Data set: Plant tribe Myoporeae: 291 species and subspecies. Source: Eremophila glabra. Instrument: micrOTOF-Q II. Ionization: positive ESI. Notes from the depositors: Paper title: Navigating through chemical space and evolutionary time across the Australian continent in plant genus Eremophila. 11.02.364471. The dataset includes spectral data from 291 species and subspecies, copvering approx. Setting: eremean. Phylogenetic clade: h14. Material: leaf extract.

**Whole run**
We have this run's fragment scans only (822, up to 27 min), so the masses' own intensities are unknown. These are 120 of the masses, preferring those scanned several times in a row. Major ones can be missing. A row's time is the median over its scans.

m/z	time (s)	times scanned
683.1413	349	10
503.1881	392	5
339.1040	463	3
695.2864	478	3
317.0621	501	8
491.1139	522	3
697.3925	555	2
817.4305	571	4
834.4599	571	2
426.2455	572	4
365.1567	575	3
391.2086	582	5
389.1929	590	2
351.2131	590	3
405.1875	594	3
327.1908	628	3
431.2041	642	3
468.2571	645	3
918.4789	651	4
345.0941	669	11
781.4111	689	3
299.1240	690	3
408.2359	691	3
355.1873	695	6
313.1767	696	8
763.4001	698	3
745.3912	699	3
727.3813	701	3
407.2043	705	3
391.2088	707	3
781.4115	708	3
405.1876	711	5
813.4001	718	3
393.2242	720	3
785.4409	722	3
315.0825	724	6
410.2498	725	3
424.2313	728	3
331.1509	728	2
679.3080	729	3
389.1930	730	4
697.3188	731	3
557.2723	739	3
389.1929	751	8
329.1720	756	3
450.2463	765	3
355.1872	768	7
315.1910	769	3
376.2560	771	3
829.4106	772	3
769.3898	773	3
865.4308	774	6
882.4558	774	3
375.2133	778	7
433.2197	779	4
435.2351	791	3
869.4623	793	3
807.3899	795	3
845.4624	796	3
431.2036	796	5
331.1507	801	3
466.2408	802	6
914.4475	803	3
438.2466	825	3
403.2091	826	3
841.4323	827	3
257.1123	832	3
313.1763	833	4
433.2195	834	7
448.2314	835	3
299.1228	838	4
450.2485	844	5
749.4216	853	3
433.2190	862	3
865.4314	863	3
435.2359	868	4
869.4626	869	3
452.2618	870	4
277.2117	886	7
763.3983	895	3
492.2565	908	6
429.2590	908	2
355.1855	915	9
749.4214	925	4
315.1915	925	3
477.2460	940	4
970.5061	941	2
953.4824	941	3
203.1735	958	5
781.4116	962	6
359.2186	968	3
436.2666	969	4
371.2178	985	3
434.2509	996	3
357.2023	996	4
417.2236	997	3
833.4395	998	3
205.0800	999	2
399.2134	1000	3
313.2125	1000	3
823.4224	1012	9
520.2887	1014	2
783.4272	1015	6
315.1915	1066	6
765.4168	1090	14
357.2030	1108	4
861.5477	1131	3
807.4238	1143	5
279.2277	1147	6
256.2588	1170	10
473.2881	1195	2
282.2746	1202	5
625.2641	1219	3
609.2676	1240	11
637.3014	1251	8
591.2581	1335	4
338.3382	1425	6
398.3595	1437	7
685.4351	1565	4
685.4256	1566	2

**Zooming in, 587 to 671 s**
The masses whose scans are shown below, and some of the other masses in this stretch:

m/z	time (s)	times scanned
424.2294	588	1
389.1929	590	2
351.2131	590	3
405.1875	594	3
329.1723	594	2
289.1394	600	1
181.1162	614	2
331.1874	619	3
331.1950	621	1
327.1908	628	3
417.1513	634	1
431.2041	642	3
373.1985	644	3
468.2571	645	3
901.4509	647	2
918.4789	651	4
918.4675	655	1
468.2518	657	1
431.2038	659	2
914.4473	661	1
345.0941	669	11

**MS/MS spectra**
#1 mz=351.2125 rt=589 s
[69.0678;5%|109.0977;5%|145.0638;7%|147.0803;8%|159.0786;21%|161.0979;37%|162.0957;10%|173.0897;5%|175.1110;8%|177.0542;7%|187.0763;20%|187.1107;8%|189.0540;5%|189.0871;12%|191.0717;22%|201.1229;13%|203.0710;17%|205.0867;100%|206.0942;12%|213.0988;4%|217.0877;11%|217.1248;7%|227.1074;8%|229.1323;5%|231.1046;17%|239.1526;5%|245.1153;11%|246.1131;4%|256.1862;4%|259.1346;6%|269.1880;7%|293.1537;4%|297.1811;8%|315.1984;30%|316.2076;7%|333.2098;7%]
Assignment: Tentatively CC1CCC(C(C)CCC(O)C(C)(C)O)c2cc(C(=O)O)cc(O)c21 or a related isomer (C20H30O5, [M+H]+). This scan alone may not settle the call.
Fragment ions: m/z 315.1984 C20H27O3+ loss of 2 H2O; m/z 297.1811 C20H25O2+ loss of 3 H2O; m/z 269.1880 C19H25O+; m/z 205.0867 C12H13O3+; m/z 191.0717 C11H11O3+; m/z 189.0540 C11H9O3+; m/z 187.1107 C13H15O+; m/z 187.0763 C12H11O2+; m/z 177.0542 C10H9O3+; m/z 175.1110 C12H15O+; m/z 159.0786 C11H11O+; m/z 147.0803 C10H11O+; m/z 145.0638 C10H9O+

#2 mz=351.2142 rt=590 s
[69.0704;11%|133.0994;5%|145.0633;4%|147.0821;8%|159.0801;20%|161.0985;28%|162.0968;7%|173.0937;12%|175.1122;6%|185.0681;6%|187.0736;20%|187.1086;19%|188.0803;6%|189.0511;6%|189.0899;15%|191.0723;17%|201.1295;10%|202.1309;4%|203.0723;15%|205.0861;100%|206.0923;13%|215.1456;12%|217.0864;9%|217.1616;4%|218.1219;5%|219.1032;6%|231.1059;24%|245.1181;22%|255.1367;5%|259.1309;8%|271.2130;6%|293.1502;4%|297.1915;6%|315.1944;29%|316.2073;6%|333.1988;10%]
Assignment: Tentatively CC1CCC(C(C)CCC(O)C(C)(C)O)c2cc(C(=O)O)cc(O)c21 or a related isomer (C20H30O5, [M+H]+).
Structure candidates for C20H30O5 [M+H]+, most likely first: 7% CC1CCC(C(C)CCC(O)C(C)(C)O)c2cc(C(=O)O)cc(O)c21; 3% CC(CO)CCCC(C)C1c2cc(C(=O)O)cc(O)c2C(C)CC1O; 90% something else
Fragment ions: m/z 315.1944 C20H27O3+ loss of 2 H2O; m/z 255.1367 C17H19O2+; m/z 219.1032 C13H15O3+; m/z 205.0861 C12H13O3+; m/z 201.1295 C14H17O+; m/z 191.0723 C11H11O3+; m/z 189.0899 C12H13O2+; m/z 187.0736 C12H11O2+; m/z 175.1122 C12H15O+; m/z 159.0801 C11H11O+; m/z 147.0821 C10H11O+; m/z 145.0633 C10H9O+; m/z 133.0994 C10H13+; m/z 69.0704 C5H9+

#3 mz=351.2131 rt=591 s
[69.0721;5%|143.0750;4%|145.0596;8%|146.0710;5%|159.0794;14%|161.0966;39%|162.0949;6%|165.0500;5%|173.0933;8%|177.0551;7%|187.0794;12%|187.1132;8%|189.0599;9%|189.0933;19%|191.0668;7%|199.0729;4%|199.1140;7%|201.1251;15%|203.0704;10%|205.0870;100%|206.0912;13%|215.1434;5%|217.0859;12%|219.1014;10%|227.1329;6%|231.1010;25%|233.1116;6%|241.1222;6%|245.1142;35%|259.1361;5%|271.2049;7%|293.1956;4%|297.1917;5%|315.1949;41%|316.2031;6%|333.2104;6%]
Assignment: Tentatively CC1CCC(C(C)CCC(O)C(C)(C)O)c2cc(C(=O)O)cc(O)c21 or a related isomer (C20H30O5, [M+H]+). This scan alone may not settle the call.
Fragment ions: m/z 315.1949 C20H27O3+ loss of 2 H2O; m/z 271.2049 C19H27O+ loss of CH4O4; m/z 219.1014 C13H15O3+; m/z 215.1434 C15H19O+; m/z 205.0870 C12H13O3+; m/z 201.1251 C14H17O+; m/z 187.1132 C13H15O+; m/z 177.0551 C10H9O3+; m/z 161.0966 C11H13O+; m/z 159.0794 C11H11O+

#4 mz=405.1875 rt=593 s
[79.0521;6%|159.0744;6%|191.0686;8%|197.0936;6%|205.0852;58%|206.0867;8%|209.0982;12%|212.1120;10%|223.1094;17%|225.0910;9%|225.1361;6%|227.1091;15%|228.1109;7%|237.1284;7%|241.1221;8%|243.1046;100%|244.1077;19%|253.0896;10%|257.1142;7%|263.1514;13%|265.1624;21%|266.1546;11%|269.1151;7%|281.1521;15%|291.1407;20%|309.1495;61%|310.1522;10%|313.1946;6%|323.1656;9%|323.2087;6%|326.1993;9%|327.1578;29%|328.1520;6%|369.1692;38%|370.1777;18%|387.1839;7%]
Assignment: Ion formula probably C22H29O7+. This spectrum alone may not be enough to confirm it.
Fragment ions: m/z 387.1839 C22H27O6+ loss of H2O; m/z 369.1692 C22H25O5+ loss of 2 H2O; m/z 327.1578 C20H23O4+ loss of C2H6O3; m/z 323.1656 C21H23O3+; m/z 309.1495 C20H21O3+; m/z 281.1521 C19H21O2+; m/z 269.1151 C17H17O3+; m/z 263.1514 C12H23O6+; m/z 257.1142 C16H17O3+; m/z 241.1221 C16H17O2+; m/z 237.1284 C17H17O+; m/z 227.1091 C15H15O2+; m/z 225.0910 C15H13O2+; m/z 223.1094 C16H15O+; m/z 209.0982 C15H13O+; m/z 205.0852 C12H13O3+; m/z 197.0936 C14H13O+; m/z 191.0686 C11H11O3+

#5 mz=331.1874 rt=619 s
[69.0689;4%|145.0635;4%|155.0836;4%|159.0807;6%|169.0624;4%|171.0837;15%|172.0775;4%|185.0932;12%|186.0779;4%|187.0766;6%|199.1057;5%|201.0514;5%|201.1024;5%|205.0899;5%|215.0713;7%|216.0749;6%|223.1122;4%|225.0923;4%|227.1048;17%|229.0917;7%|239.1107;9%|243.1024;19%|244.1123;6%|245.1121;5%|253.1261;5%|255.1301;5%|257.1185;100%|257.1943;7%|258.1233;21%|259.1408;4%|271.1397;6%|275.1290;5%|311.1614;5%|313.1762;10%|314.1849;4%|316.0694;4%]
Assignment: Ion formula probably C20H27O4+.
Fragment ions: m/z 313.1762 C20H25O3+ loss of H2O; m/z 275.1290 C16H19O4+ loss of C4H8; m/z 257.1185 C16H17O3+ loss of C4H10O; m/z 243.1024 C15H15O3+ loss of C5H12O; m/z 227.1048 C15H15O2+; m/z 215.0713 C13H11O3+; m/z 187.0766 C12H11O2+; m/z 159.0807 C11H11O+

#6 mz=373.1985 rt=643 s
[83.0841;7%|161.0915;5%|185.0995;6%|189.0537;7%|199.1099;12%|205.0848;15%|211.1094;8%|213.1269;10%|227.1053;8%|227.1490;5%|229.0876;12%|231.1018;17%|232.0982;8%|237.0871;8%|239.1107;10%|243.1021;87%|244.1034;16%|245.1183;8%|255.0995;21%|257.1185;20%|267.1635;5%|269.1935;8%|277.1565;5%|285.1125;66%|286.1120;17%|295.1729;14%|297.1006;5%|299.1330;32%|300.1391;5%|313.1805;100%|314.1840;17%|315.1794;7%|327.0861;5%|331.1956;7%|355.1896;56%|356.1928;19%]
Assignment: Ion formula probably C22H29O5+.
Fragment ions: m/z 355.1896 C22H27O4+ loss of H2O; m/z 313.1805 C20H25O3+ loss of C2H4O2; m/z 285.1125 C17H17O4+ loss of C5H12O; m/z 277.1565 C20H21O+; m/z 257.1185 C16H17O3+; m/z 255.0995 C16H15O3+; m/z 245.1183 C15H17O3+; m/z 243.1021 C15H15O3+; m/z 231.1018 C14H15O3+; m/z 229.0876 C14H13O3+; m/z 227.1053 C15H15O2+; m/z 213.1269 C15H17O+; m/z 211.1094 C15H15O+; m/z 205.0848 C12H13O3+; m/z 199.1099 C14H15O+; m/z 189.0537 C11H9O3+; m/z 83.0841 C6H11+

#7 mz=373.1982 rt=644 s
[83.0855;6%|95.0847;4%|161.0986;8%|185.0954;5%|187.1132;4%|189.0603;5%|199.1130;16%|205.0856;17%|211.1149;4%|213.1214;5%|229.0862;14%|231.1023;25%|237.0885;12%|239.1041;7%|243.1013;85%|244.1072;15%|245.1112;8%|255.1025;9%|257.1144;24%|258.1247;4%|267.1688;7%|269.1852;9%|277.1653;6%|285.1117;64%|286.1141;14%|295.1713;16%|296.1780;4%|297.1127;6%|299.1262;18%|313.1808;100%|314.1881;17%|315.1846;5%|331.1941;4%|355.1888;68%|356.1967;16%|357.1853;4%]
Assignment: Ion formula probably C22H29O5+.
Fragment ions: m/z 355.1888 C22H27O4+ loss of H2O; m/z 313.1808 C20H25O3+ loss of C2H4O2; m/z 299.1262 C18H19O4+ loss of C4H10O; m/z 295.1713 C20H23O2+ loss of C2H6O3; m/z 285.1117 C17H17O4+ loss of C5H12O; m/z 257.1144 C16H17O3+; m/z 255.1025 C16H15O3+; m/z 243.1013 C15H15O3+; m/z 239.1041 C16H15O2+; m/z 231.1023 C14H15O3+; m/z 229.0862 C14H13O3+; m/z 205.0856 C12H13O3+; m/z 199.1130 C14H15O+; m/z 187.1132 C13H15O+; m/z 185.0954 C13H13O+; m/z 95.0847 C7H11+; m/z 83.0855 C6H11+

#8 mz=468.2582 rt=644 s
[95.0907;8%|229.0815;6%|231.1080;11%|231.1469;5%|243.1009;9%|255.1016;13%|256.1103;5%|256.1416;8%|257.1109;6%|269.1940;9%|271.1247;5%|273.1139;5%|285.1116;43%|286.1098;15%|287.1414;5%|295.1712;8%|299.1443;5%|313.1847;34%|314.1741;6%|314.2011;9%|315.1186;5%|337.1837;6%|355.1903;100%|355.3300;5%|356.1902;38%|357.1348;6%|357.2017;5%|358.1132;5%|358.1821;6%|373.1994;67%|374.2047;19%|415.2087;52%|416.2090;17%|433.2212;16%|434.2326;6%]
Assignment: Ion C24H38NO8+, likely [M+NH4]+ of C24H34O8; structure open.
Fragment ions: m/z 433.2212 C24H33O7+ loss of H2O + NH3; m/z 416.2090 C23H30NO6+; m/z 415.2087 C24H31O6+ loss of 2 H2O + NH3; m/z 373.1994 C22H29O5+; m/z 358.1821 C17H28NO7+; m/z 357.2017 C22H29O4+; m/z 355.1903 C22H27O4+; m/z 337.1837 C15H29O8+; m/z 313.1847 C13H29O8+; m/z 256.1416 C9H22NO7+; m/z 256.1103 C19H14N+; m/z 255.1016 C16H15O3+; m/z 243.1009 C15H15O3+

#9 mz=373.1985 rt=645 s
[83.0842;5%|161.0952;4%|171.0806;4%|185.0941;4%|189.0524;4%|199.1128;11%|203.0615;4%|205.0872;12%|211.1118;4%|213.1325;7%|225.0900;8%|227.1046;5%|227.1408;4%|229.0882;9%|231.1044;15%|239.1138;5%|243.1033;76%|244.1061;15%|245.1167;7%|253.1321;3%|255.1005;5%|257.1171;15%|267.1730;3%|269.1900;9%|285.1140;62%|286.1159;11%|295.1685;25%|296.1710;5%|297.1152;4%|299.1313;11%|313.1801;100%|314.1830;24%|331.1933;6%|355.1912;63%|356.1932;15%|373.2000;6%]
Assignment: Ion formula probably C22H29O5+.
Fragment ions: m/z 373.2000 precursor; m/z 355.1912 C22H27O4+ loss of H2O; m/z 331.1933 C20H27O4+ loss of C2H2O; m/z 313.1801 C20H25O3+ loss of C2H4O2; m/z 295.1685 C20H23O2+ loss of C2H6O3; m/z 285.1140 C17H17O4+ loss of C5H12O; m/z 269.1900 C19H25O+; m/z 257.1171 C16H17O3+; m/z 255.1005 C16H15O3+; m/z 245.1167 C15H17O3+; m/z 243.1033 C15H15O3+; m/z 229.0882 C14H13O3+; m/z 227.1408 C16H19O+; m/z 227.1046 C15H15O2+; m/z 225.0900 C15H13O2+; m/z 211.1118 C15H15O+; m/z 205.0872 C12H13O3+; m/z 199.1128 C14H15O+; m/z 83.0842 C6H11+

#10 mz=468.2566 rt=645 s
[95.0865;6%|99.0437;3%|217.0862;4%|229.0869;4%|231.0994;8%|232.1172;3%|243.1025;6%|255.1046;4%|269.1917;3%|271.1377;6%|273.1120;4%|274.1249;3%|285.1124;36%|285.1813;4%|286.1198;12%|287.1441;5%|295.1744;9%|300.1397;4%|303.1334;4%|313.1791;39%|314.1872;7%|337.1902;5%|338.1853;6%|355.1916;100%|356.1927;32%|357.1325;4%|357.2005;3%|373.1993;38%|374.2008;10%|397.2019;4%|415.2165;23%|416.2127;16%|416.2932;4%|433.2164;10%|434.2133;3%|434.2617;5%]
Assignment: Ion formula C24H38NO8+; adduct and structure open.
Fragment ions: m/z 373.1993 C22H29O5+; m/z 355.1916 C22H27O4+; m/z 295.1744 C13H27O7+; m/z 285.1813 C19H25O2+; m/z 271.1377 C10H23O8+; m/z 243.1025 C15H15O3+; m/z 231.0994 C14H15O3+; m/z 95.0865 C7H11+

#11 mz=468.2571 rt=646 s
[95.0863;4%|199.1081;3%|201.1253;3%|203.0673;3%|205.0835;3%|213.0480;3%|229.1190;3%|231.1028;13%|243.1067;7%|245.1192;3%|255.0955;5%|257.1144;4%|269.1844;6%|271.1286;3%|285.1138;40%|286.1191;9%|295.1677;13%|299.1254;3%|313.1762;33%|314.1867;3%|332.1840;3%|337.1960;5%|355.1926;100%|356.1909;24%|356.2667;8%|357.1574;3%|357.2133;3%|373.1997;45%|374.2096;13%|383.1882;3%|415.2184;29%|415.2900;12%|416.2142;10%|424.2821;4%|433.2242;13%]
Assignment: Ion formula probably C24H38NO8+.
Fragment ions: m/z 433.2242 C24H33O7+ loss of H2O + NH3; m/z 373.1997 C22H29O5+; m/z 355.1926 C22H27O4+; m/z 257.1144 C16H17O3+; m/z 243.1067 C8H19O8+; m/z 231.1028 C14H15O3+

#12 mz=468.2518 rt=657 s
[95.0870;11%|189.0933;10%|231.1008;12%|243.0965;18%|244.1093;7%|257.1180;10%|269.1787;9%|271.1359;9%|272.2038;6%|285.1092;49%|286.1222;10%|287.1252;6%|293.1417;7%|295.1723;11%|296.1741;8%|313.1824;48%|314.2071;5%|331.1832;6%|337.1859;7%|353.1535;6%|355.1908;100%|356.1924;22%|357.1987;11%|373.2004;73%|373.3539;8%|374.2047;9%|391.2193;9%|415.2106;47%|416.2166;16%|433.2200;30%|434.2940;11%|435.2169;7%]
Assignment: Ion C24H38NO8+, likely [M+NH4]+ of C24H34O8; structure open.
Fragment ions: m/z 433.2200 C24H33O7+ loss of H2O + NH3; m/z 415.2106 C24H31O6+ loss of 2 H2O + NH3; m/z 373.2004 C22H29O5+; m/z 355.1908 C22H27O4+; m/z 337.1859 C15H29O8+; m/z 313.1824 C13H29O8+; m/z 295.1723 C13H27O7+; m/z 272.2038 C18H26NO+; m/z 271.1359 C10H23O8+; m/z 257.1180 C16H17O3+; m/z 231.1008 C14H15O3+; m/z 95.0870 C7H11+

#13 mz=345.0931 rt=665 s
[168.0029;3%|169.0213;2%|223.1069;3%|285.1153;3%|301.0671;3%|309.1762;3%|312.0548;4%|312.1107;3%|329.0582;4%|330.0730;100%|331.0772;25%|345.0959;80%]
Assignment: Ion formula probably C18H17O7+. This scan alone may not settle the call.

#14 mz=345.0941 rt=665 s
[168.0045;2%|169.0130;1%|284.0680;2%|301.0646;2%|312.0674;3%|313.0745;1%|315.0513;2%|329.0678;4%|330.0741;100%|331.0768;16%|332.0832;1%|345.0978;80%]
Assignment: Ion formula probably C18H17O7+. This scan alone may not settle the call.
Fragment ions: m/z 345.0978 precursor; m/z 329.0678 C17H13O7+ loss of CH4

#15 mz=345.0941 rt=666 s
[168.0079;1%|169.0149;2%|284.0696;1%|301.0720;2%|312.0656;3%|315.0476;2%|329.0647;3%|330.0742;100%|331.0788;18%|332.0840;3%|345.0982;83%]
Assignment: Ion formula probably C18H17O7+. This scan alone may not settle the call.

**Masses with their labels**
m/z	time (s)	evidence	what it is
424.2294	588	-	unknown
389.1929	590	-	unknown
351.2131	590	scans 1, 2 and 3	tentatively CC1CCC(C(C)CCC(O)C(C)(C)O)c2cc(C(=O)O)cc(O)c21 or an isomer, C20H30O5 [M+H]+
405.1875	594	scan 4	tentatively C22H29O7+
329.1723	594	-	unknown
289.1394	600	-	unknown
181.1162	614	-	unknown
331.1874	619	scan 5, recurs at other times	tentatively C20H27O4+ (perhaps background, or a peak's tail)
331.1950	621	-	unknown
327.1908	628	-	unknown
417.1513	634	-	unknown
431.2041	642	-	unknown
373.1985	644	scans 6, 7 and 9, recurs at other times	tentatively C22H29O5+ (perhaps background, or a peak's tail)
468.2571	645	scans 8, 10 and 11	probably C24H34O8 [M+NH4]+
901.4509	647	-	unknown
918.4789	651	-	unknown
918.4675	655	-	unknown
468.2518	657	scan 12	probably C24H34O8 [M+NH4]+
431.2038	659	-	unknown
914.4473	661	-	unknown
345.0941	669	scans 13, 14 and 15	tentatively C18H17O7+